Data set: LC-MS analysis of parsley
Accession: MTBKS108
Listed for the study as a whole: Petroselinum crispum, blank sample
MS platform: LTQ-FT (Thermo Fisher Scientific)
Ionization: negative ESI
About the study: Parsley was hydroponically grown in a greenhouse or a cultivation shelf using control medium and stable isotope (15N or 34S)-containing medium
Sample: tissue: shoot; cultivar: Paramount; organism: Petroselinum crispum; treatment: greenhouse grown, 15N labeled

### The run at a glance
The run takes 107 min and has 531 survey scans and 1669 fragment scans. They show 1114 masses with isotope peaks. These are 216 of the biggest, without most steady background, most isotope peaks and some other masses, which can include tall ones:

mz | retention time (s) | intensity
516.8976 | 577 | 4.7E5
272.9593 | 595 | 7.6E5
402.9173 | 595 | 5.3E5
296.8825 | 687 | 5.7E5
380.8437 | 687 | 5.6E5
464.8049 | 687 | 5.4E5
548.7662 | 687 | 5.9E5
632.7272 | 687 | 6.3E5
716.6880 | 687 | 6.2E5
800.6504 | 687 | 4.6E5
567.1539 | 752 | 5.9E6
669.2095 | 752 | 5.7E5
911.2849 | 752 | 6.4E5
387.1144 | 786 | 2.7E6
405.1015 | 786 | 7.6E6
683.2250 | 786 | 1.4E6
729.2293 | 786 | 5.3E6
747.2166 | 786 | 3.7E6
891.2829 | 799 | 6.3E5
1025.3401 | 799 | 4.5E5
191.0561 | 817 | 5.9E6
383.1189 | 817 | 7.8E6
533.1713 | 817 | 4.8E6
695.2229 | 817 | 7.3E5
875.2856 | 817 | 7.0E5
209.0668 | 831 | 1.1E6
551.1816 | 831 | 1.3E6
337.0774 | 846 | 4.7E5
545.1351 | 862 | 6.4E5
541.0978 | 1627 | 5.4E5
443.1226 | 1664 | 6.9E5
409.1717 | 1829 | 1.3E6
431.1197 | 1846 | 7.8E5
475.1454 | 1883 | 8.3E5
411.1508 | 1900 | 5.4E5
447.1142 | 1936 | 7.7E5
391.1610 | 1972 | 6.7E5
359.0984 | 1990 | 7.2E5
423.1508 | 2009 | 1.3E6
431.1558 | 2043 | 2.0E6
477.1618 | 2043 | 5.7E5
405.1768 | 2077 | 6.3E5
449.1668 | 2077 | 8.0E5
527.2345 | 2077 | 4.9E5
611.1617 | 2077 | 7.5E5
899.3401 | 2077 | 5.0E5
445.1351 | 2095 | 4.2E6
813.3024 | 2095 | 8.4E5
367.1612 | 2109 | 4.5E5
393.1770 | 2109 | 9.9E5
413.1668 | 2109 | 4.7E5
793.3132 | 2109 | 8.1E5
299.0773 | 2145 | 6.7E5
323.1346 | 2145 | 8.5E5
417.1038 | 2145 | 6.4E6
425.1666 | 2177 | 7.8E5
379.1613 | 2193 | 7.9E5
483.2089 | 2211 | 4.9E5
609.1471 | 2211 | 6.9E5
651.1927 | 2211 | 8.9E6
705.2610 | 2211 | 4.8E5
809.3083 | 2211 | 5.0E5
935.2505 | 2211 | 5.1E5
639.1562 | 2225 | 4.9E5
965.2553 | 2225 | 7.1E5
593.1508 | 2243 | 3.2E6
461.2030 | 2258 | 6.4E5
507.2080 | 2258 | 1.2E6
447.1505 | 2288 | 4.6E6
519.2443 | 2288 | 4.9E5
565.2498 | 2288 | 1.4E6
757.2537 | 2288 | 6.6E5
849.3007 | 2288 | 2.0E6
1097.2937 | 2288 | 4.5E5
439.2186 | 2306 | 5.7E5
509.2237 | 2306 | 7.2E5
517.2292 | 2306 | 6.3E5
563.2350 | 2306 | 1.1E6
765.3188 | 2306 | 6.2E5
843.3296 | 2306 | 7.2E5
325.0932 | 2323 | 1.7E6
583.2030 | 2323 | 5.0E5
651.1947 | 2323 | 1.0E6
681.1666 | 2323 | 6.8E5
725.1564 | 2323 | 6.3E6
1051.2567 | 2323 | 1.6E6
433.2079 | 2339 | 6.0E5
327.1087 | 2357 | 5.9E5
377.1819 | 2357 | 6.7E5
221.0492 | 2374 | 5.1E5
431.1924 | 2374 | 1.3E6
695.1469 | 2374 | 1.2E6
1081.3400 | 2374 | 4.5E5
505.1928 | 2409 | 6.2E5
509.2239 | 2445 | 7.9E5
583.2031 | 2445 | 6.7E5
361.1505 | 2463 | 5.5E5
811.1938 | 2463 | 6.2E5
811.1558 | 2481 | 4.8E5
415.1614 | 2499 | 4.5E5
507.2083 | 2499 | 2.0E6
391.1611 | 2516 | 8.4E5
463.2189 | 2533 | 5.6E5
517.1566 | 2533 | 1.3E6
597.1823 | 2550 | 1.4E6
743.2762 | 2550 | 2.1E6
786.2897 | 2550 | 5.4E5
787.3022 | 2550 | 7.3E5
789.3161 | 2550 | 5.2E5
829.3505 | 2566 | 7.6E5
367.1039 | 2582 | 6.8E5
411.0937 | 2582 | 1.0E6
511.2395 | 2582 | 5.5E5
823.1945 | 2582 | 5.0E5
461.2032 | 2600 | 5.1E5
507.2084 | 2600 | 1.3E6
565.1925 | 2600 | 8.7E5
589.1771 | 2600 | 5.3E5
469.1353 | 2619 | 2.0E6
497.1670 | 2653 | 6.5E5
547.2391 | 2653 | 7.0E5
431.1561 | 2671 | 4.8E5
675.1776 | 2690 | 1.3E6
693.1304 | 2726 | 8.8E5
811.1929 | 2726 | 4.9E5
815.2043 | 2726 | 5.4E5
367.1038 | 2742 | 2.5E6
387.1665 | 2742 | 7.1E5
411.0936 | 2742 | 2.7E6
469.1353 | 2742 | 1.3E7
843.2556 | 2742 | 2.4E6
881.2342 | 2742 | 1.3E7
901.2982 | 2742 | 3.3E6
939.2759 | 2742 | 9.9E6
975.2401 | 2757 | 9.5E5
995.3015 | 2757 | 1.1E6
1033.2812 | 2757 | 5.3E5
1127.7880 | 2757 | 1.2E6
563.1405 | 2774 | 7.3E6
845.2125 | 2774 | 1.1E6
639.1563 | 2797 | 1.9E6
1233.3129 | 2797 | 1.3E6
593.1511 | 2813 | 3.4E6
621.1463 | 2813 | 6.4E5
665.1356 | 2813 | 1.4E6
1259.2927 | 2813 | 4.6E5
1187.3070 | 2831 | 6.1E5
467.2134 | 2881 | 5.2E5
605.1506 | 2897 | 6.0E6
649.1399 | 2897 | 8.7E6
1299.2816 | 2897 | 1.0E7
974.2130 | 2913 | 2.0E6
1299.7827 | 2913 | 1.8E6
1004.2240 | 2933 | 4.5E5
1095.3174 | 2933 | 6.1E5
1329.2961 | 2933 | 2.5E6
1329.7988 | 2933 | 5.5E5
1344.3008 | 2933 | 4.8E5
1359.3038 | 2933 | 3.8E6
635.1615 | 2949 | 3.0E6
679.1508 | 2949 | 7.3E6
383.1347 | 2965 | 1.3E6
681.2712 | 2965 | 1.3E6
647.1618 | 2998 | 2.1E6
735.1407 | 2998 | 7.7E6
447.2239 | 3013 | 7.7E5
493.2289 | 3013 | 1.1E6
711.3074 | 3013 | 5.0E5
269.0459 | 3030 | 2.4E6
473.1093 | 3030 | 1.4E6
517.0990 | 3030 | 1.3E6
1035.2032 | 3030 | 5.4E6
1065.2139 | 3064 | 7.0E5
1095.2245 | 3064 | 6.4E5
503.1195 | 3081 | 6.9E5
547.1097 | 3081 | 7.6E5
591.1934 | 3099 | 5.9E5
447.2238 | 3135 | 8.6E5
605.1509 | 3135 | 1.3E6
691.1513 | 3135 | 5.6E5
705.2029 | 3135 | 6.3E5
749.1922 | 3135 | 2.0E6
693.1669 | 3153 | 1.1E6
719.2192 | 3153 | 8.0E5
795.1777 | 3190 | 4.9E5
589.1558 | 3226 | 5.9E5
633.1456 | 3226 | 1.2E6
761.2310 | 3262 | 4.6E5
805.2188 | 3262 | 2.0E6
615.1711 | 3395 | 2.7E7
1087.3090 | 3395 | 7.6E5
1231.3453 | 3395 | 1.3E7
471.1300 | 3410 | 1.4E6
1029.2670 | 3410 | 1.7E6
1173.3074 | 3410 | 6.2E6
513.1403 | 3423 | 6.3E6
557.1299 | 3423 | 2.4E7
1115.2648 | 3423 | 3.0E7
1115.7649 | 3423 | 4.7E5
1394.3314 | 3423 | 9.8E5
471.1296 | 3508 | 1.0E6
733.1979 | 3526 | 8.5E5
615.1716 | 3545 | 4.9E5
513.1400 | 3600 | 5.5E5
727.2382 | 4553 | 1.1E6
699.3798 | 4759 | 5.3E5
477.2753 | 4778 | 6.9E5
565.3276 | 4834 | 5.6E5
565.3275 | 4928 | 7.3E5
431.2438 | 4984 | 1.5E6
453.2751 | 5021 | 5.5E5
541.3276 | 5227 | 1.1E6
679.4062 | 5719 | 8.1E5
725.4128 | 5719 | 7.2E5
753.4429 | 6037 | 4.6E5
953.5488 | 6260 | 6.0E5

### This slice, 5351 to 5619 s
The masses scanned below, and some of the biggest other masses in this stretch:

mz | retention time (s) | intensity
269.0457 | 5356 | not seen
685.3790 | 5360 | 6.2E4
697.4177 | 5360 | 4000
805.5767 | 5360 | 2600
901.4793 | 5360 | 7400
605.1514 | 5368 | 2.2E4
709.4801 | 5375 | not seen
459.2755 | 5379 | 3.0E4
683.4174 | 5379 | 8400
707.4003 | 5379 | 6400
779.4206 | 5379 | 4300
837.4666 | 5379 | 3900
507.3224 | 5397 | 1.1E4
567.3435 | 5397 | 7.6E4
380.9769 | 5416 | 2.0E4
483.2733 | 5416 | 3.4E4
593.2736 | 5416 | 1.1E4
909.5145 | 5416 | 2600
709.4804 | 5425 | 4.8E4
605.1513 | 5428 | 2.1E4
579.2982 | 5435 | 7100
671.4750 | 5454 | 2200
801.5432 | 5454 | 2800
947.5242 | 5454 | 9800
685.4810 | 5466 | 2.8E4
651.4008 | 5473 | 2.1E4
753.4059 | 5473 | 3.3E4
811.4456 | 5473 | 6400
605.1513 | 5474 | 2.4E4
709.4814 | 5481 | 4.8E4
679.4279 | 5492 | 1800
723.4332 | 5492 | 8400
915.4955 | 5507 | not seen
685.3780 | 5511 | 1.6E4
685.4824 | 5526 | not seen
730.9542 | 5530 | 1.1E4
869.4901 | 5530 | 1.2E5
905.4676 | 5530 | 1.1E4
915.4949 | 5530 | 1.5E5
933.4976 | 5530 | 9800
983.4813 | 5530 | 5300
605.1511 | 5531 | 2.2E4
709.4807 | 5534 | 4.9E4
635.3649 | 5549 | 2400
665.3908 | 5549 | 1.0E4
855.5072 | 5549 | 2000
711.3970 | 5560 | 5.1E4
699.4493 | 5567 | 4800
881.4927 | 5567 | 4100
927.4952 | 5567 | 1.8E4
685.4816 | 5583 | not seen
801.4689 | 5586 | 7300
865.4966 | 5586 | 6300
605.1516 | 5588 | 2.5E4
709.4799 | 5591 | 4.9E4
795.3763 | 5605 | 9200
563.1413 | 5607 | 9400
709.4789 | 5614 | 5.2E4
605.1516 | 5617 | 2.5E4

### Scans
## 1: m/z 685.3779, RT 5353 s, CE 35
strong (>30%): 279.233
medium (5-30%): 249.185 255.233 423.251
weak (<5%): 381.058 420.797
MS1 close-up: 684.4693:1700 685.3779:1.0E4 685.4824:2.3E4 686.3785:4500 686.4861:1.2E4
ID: No annotation. The spectrum may be mixed.

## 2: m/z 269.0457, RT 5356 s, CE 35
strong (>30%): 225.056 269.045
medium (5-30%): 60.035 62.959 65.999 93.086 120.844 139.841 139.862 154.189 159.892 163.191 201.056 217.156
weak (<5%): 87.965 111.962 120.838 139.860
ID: Ion C15H9O5-, likely [M-H]- of C15H10O5; structure open.
Peak formulas, by exact mass:
- m/z 225.056 C14H9O3- (CO2 lost)
- m/z 269.045 C15H9O5- (precursor)
Candidates for C15H10O5 [M-H]-, with the chance of each:
- Rheinanthrone, O=C(O)c1cc(O)c2c(c1)Cc1cccc(O)c1C2=O, p=0.29
- 3,5,7-trihydroxy-2-(4-hydroxyphenyl)inden-1-one, O=C1C(c2ccc(O)cc2)=C(O)c2cc(O)cc(O)c21, p=0.06
- Thunberginol F, O=C1OC(=Cc2ccc(O)c(O)c2)c2cccc(O)c21, p=0.03
- other, p=0.62

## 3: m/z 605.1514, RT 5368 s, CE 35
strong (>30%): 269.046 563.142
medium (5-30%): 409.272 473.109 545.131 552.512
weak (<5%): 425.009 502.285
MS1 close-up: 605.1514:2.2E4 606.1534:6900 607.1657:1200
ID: Ion formula C28H29O15-; adduct and structure open.
Peak formulas, by exact mass:
- m/z 269.046 C15H9O5-
- m/z 473.109 C23H21O11-
- m/z 545.131 C26H25O13- (C2H4O2 lost)
- m/z 563.142 C26H27O14- (C2H2O lost)

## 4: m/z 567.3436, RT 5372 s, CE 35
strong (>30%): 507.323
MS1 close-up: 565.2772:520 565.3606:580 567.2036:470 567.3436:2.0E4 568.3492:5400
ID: Neutral losses: C2H4O2 to 507.323. Ranked ion formulas (unconfirmed): C33H47N2O6- 0.40.

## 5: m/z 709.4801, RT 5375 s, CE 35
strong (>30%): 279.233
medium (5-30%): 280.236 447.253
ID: Ion C40H70O8P-, likely [M-H]- of C40H71O8P; structure open. Likely class: Glycerophospholipids.
Peak formulas, by exact mass:
- m/z 279.233 C18H31O2-
- m/z 447.253 C22H40O7P-
Candidates for C40H71O8P [M-H]-, with the chance of each:
- CCC=CCC=CCC=CCCCCCCCC(=O)OC(COC(=O)CCCCCCCC=CCCCCCCCC)COP(=O)(O)OC, p=0.25
- CCC=CCC=CCC=CCCCCCCCCCC(=O)OC(COC(=O)CCCCCCCC=CCCCCCC)COP(=O)(O)OC, p=0.07
- CCCCC=CCC=CCCCCCCCC(=O)OCC(COP(=O)(O)OCC)OC(=O)CCCCCCCC=CCC=CCCCCC, p=0.06
- CCCC=CCC=CCCCCCCCC(=O)OCC(COP(=O)(O)OCCC)OC(=O)CCCCCCCC=CCC=CCCCCC, p=0.04
- other, p=0.58

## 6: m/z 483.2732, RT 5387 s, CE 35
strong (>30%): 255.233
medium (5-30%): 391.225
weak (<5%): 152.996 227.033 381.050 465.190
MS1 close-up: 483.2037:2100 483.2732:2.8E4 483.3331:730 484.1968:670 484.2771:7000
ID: LPG 16:0, C22H45O9P, [M-H]-; lysophosphatidylglycerol by its class-specific fragments.
Peak formulas, by exact mass:
- m/z 255.233 C16H31O2-
- m/z 391.225 C19H36O6P- (C3H8O3 lost)

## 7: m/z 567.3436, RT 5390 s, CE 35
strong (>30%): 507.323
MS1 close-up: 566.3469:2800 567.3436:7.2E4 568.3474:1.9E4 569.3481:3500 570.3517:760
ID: Best ion formula, uncertain: C33H47N2O6-.
Peak formulas, by exact mass:
- m/z 507.323 C31H43N2O4- (C2H4O2 lost)

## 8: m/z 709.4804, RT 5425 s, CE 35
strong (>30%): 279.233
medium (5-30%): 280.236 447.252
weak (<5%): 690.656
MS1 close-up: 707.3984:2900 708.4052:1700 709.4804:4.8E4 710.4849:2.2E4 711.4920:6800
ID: Ion C40H70O8P-, likely [M-H]- of C40H71O8P; structure open.
Peak formulas, by exact mass:
- m/z 279.233 C18H31O2-
- m/z 447.252 C22H40O7P-
Candidates for C40H71O8P [M-H]-, with the chance of each:
- CCC=CCC=CCC=CCCCCCCCC(=O)OC(COC(=O)CCCCCCCC=CCCCCCCCC)COP(=O)(O)OC, p=0.25
- CCC=CCC=CCC=CCCCCCCCCCC(=O)OC(COC(=O)CCCCCCCC=CCCCCCC)COP(=O)(O)OC, p=0.07
- CCCCC=CCC=CCCCCCCCC(=O)OCC(COP(=O)(O)OCC)OC(=O)CCCCCCCC=CCC=CCCCCC, p=0.06
- CCCC=CCC=CCCCCCCCC(=O)OCC(COP(=O)(O)OCCC)OC(=O)CCCCCCCC=CCC=CCCCCC, p=0.04
- other, p=0.58

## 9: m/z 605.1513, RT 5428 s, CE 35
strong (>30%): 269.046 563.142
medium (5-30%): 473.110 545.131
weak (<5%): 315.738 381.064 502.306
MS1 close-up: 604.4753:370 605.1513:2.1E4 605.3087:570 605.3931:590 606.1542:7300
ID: Ion formula C28H29O15-; adduct and structure open.
Peak formulas, by exact mass:
- m/z 269.046 C15H9O5-
- m/z 473.110 C23H21O11-
- m/z 545.131 C26H25O13- (C2H4O2 lost)
- m/z 563.142 C26H27O14- (C2H2O lost)

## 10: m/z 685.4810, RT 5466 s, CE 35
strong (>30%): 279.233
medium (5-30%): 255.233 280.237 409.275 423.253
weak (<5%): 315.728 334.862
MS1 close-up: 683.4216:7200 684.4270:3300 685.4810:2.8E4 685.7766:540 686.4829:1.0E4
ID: Best ion formula, uncertain: C38H70O8P-. This spectrum alone may not be enough to confirm it.
Peak formulas, by exact mass:
- m/z 255.233 C16H31O2-
- m/z 279.233 C18H31O2-
- m/z 423.253 C20H40O7P-
Candidates for C38H71O8P [M-H]-, with the chance of each:
- CCCCCC=CCC=CCCCCCCCC(=O)OC(COC(=O)CCCCCCCCCCCCCCC)COP(=O)(O)OC, p=0.22
- CCCCCC=CCC=CCCCCCCCC(=O)OCC(COP(=O)(O)OC)OC(=O)CCCCCCCCCCCCCCC (in silico), p=0.03
- other, p=0.75

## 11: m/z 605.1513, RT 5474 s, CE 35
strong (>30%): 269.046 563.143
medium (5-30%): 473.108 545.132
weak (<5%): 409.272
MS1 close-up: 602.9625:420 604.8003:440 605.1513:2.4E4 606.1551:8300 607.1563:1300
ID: Ion formula C28H29O15-; adduct and structure open.
Peak formulas, by exact mass:
- m/z 269.046 C15H9O5-
- m/z 473.108 C23H21O11-
- m/z 545.132 C26H25O13- (C2H4O2 lost)
- m/z 563.143 C26H27O14- (C2H2O lost)

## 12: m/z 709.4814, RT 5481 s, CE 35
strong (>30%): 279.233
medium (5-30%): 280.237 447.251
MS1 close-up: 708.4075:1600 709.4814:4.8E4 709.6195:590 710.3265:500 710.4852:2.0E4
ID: Ion C40H70O8P-, likely [M-H]- of C40H71O8P; structure open. Likely class: Glycerophospholipids.
Peak formulas, by exact mass:
- m/z 279.233 C18H31O2-
- m/z 447.251 C22H40O7P-
Candidates for C40H71O8P [M-H]-, with the chance of each:
- CCC=CCC=CCC=CCCCCCCCC(=O)OC(COC(=O)CCCCCCCC=CCCCCCCCC)COP(=O)(O)OC, p=0.25
- CCC=CCC=CCC=CCCCCCCCCCC(=O)OC(COC(=O)CCCCCCCC=CCCCCCC)COP(=O)(O)OC, p=0.07
- CCCCC=CCC=CCCCCCCCC(=O)OCC(COP(=O)(O)OCC)OC(=O)CCCCCCCC=CCC=CCCCCC, p=0.06
- CCCC=CCC=CCCCCCCCC(=O)OCC(COP(=O)(O)OCCC)OC(=O)CCCCCCCC=CCC=CCCCCC, p=0.04
- other, p=0.58

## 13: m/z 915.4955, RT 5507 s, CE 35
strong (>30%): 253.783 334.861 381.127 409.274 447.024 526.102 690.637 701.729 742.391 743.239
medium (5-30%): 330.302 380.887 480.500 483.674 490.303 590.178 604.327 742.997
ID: Best ion formula, uncertain: C46H75O18-. This scan alone may not settle the call. Some main peaks are unassigned, so the spectrum may be mixed.

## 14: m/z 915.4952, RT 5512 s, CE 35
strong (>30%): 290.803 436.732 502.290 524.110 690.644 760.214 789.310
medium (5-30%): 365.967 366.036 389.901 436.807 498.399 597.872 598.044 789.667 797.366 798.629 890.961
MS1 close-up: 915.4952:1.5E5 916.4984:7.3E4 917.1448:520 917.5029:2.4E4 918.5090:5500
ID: Best ion formula, uncertain: C46H75O18-. This scan alone may not settle the call. Some main peaks are unassigned, so the spectrum may be mixed.

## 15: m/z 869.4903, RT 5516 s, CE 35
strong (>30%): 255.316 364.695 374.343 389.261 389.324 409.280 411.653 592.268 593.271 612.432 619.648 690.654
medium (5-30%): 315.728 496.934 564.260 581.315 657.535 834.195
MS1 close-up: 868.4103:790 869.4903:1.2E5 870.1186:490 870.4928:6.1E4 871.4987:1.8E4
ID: Comes out with scan 14, and the two masses fit one molecule, C45H74O16, as [M+HCOO]- there and [M-H]- here. That would make the ion C45H73O16-.

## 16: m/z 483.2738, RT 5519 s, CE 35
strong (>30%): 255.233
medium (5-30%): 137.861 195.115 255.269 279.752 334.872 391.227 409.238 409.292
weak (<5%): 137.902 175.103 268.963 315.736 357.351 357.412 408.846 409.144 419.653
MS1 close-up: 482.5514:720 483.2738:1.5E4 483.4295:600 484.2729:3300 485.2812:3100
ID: A weak lead: LPG 16:0, C22H45O9P, [M-H]-.
Peak formulas, by exact mass:
- m/z 195.115 C8H20O3P-
- m/z 255.233 C16H31O2-
- m/z 255.269 C17H35O-
- m/z 391.227 C19H36O6P- (C3H8O3 lost)

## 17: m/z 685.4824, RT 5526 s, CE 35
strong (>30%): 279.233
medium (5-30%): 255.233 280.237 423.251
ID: Tentatively CCCCCC=CCC=CCCCCCCCC(=O)OC(COC(=O)CCCCCCCCCCCCCCC)COP(=O)(O)OC or a related isomer (C38H71O8P, [M-H]-). This scan alone may not settle the call.
Peak formulas, by exact mass:
- m/z 255.233 C16H31O2-
- m/z 279.233 C18H31O2-
- m/z 423.251 C20H40O7P-

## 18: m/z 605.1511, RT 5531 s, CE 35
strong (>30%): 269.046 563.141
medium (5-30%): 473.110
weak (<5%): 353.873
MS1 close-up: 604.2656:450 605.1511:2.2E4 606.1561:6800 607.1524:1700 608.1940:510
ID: Ion C28H29O15-, likely [M-H]- of C28H30O15; structure open.
Peak formulas, by exact mass:
- m/z 269.046 C15H9O5-
- m/z 473.110 C23H21O11-
- m/z 563.141 C26H27O14- (C2H2O lost)
Candidates for C28H30O15 [M-H]-, with the chance of each:
- 6''-Acetylapiin, CC(=O)OCC1OC(Oc2cc(O)c3c(=O)cc(-c4ccc(O)cc4)oc3c2)C(OC2OCC(O)(CO)C2O)C(O)C1O, p=0.15
- other, p=0.85

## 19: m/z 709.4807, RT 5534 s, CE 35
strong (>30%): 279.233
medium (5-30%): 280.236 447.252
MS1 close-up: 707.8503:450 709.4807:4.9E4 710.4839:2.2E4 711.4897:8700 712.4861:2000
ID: Ion C40H70O8P-, likely [M-H]- of C40H71O8P; structure open.
Peak formulas, by exact mass:
- m/z 279.233 C18H31O2-
- m/z 447.252 C22H40O7P-
Candidates for C40H71O8P [M-H]-, with the chance of each:
- CCCCCC=CCC=CCCCCCCCC(=O)OCC(COP(=O)(O)OC)OC(=O)CCCCCCCC=CCC=CCCCCC, p=0.28
- CCCCC=CCC=CCCCCCCCC(=O)OCC(COP(=O)(O)OCC)OC(=O)CCCCCCCC=CCC=CCCCCC, p=0.11
- CCCC=CCC=CCCCCCCCC(=O)OCC(COP(=O)(O)OCCC)OC(=O)CCCCCCCC=CCC=CCCCCC, p=0.07
- other, p=0.54

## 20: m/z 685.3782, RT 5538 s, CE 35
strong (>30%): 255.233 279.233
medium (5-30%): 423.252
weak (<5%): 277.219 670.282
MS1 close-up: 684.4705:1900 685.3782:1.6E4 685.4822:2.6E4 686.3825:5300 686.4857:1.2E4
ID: Ranked ion formulas (unconfirmed): C29H58N4O12P- 0.16. The spectrum may be mixed.

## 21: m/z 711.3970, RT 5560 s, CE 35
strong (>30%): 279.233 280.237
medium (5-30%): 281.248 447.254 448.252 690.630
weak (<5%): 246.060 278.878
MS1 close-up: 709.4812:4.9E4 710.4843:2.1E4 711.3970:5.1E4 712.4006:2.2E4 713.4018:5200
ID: Ion formula C37H59O13-; adduct and structure open. This scan alone may not settle the call.
Peak formulas, by exact mass:
- m/z 279.233 C18H31O2-
- m/z 281.248 C18H33O2-

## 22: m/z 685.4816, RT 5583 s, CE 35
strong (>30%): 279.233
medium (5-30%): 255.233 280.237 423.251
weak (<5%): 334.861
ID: Best ion formula, uncertain: C38H70O8P-. This scan alone may not settle the call.
Peak formulas, by exact mass:
- m/z 255.233 C16H31O2-
- m/z 279.233 C18H31O2-
- m/z 423.251 C20H40O7P-

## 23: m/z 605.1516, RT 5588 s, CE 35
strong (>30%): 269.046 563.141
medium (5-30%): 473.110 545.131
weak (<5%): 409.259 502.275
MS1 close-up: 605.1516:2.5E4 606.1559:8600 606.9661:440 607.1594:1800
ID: Ion formula C28H29O15-; adduct and structure open.
Peak formulas, by exact mass:
- m/z 269.046 C15H9O5-
- m/z 473.110 C23H21O11-
- m/z 545.131 C26H25O13- (C2H4O2 lost)
- m/z 563.141 C26H27O14- (C2H2O lost)

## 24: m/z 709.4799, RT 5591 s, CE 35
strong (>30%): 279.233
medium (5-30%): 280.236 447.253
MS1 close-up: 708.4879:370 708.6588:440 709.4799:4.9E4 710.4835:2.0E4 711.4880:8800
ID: Ion C40H70O8P-, likely [M-H]- of C40H71O8P; structure open. Likely class: Glycerophospholipids.
Peak formulas, by exact mass:
- m/z 279.233 C18H31O2-
- m/z 447.253 C22H40O7P-
Candidates for C40H71O8P [M-H]-, with the chance of each:
- CCC=CCC=CCC=CCCCCCCCC(=O)OC(COC(=O)CCCCCCCC=CCCCCCCCC)COP(=O)(O)OC, p=0.25
- CCC=CCC=CCC=CCCCCCCCCCC(=O)OC(COC(=O)CCCCCCCC=CCCCCCC)COP(=O)(O)OC, p=0.07
- CCCCC=CCC=CCCCCCCCC(=O)OCC(COP(=O)(O)OCC)OC(=O)CCCCCCCC=CCC=CCCCCC, p=0.06
- CCCC=CCC=CCCCCCCCC(=O)OCC(COP(=O)(O)OCCC)OC(=O)CCCCCCCC=CCC=CCCCCC, p=0.04
- other, p=0.58

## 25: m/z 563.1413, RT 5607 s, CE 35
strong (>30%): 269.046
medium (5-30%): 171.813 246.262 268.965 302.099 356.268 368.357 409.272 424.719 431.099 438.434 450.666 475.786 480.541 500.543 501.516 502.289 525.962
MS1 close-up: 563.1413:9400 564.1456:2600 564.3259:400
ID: Best ion formula, uncertain: C26H27O14-.
Peak formulas, by exact mass:
- m/z 269.046 C15H9O5-
- m/z 431.099 C21H19O10-
Candidates for C26H28O14 [M-H]-, with the chance of each:
- Apiin, O=c1cc(-c2ccc(O)cc2)oc2cc(OC3OC(CO)C(O)C(O)C3OC3OCC(O)(CO)C3O)cc(O)c12, p=0.09
- O=c1cc(OC2OC(CO)C(O)C(O)C2OC2OCC(O)(CO)C2O)cc2oc(-c3ccc(O)cc3)cc(O)c1-2, p=0.05
- O=c1cc(-c2ccc(O)cc2)oc2cc(OC3OC(CO)C(OC4OCC(O)(CO)C4O)C(O)C3O)cc(O)c12, p=0.05
- lucidin 3-O-beta-primveroside, O=C1c2ccccc2C(=O)c2c1cc(OC1OC(COC3OCC(O)C(O)C3O)C(O)C(O)C1O)c(CO)c2O, p=0.04
- other, p=0.77

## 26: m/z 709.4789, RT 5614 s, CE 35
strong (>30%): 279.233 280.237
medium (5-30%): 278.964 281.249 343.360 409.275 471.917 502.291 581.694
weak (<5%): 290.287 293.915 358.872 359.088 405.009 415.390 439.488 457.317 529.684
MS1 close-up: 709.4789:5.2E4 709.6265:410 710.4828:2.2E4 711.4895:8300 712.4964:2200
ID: [M-H]- of C40H71O8P; probably CCCCCC=CCC=CCCCCCCCC(=O)OCC(COP(=O)(O)OC)OC(=O)CCCCCCCC=CCC=CCCCCC or a near isomer.
Peak formulas, by exact mass:
- m/z 279.233 C18H31O2-
- m/z 281.249 C18H33O2-
Candidates for C40H71O8P [M-H]-, with the chance of each:
- CCCCCC=CCC=CCCCCCCCC(=O)OCC(COP(=O)(O)OC)OC(=O)CCCCCCCC=CCC=CCCCCC, p=0.04
- CCCC=CCC=CCCCCCCCC(=O)OCC(COP(=O)(O)OCCC)OC(=O)CCCCCCCC=CCC=CCCCCC, p=0.03
- CCCCC=CCC=CCCCCCCCC(=O)OCC(COP(=O)(O)OCC)OC(=O)CCCCCCCC=CCC=CCCCCC, p=0.03
- other, p=0.90

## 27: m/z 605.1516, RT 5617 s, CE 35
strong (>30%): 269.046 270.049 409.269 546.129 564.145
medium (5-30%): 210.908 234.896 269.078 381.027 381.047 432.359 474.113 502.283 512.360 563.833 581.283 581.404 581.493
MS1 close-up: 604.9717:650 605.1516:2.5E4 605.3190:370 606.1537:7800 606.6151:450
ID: Ion formula C28H29O15-; adduct and structure open.

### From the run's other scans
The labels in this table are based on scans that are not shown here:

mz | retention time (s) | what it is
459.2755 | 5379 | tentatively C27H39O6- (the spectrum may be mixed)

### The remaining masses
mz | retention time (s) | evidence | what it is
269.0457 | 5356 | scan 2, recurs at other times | probably C15H10O5 [M-H]- (not in the survey scan, so doubtful) (perhaps background, or a peak's tail)
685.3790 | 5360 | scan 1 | unknown
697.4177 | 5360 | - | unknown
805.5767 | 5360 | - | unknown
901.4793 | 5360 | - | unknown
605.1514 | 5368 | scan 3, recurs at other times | C28H29O15- (perhaps background, or a peak's tail)
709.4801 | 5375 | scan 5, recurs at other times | probably C40H71O8P [M-H]- (not in the survey scan, so doubtful) (perhaps background, or a peak's tail)
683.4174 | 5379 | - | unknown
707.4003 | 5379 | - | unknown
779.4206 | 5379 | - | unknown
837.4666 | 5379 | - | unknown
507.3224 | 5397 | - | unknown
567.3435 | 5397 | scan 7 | tentatively C33H47N2O6-
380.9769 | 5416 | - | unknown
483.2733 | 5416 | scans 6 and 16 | LPG 16:0, C22H45O9P [M-H]-
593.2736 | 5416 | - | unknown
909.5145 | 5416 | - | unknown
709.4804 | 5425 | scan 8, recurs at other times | probably C40H71O8P [M-H]- (perhaps background, or a peak's tail)
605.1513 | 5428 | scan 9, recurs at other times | C28H29O15- (perhaps background, or a peak's tail)
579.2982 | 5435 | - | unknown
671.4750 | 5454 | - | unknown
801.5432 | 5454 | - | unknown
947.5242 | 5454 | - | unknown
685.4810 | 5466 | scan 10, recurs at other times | tentatively C38H70O8P- (perhaps background, or a peak's tail)
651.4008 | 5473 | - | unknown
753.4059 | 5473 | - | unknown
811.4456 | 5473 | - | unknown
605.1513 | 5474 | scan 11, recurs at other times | C28H29O15- (perhaps background, or a peak's tail)
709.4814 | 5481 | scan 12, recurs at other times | probably C40H71O8P [M-H]- (perhaps background, or a peak's tail)
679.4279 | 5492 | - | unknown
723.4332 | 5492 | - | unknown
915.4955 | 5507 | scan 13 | tentatively C46H75O18- (the spectrum may be mixed) (not in the survey scan, so doubtful)
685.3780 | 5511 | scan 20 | unknown
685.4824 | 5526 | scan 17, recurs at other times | tentatively CCCCCC=CCC=CCCCCCCCC(=O)OC(COC(=O)CCCCCCCCCCCCCCC)COP(=O)(O)OC or an isomer, C38H71O8P [M-H]- (not in the survey scan, so doubtful) (perhaps background, or a peak's tail)
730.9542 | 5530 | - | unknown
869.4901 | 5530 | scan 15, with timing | probably [M-H]- of the molecule that gives 915.4949 (tentatively C45H74O16)
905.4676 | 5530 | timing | probably [M+Cl]- of the molecule that gives 915.4949 (tentatively C45H74O16)
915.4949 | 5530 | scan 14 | tentatively C46H75O18- (the spectrum may be mixed), which with 869.4901, 905.4676 and 983.4813 fits [M+HCOO]- of C45H74O16
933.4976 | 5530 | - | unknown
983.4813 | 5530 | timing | probably [M+HCOO+HCOONa]- of the molecule that gives 915.4949 (tentatively C45H74O16)
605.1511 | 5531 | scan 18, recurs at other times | probably C28H30O15 [M-H]- (perhaps background, or a peak's tail)
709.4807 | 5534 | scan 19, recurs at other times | probably C40H71O8P [M-H]- (perhaps background, or a peak's tail)
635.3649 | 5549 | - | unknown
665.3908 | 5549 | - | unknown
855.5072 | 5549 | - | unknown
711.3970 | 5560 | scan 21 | probably C37H59O13-
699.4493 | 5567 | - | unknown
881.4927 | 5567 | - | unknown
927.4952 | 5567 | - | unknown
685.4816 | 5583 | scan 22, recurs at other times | tentatively C38H70O8P- (not in the survey scan, so doubtful) (perhaps background, or a peak's tail)
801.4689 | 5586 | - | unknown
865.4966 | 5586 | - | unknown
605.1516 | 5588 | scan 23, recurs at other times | C28H29O15- (perhaps background, or a peak's tail)
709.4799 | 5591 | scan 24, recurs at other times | probably C40H71O8P [M-H]- (perhaps background, or a peak's tail)
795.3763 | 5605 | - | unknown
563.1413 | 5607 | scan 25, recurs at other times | tentatively C26H27O14- (perhaps background, or a peak's tail)
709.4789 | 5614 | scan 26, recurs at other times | likely CCCCCC=CCC=CCCCCCCCC(=O)OCC(COP(=O)(O)OC)OC(=O)CCCCCCCC=CCC=CCCCCC or an isomer, C40H71O8P [M-H]- (perhaps background, or a peak's tail)
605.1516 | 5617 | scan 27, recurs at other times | probably C28H29O15- (perhaps background, or a peak's tail)

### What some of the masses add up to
- At 5530 s, 4 masses probably come from one molecule, C45H74O16: 915.4949 [M+HCOO]-, 869.4901 [M-H]-, 905.4676 [M+Cl]- and 983.4813 [M+HCOO+HCOONa]-.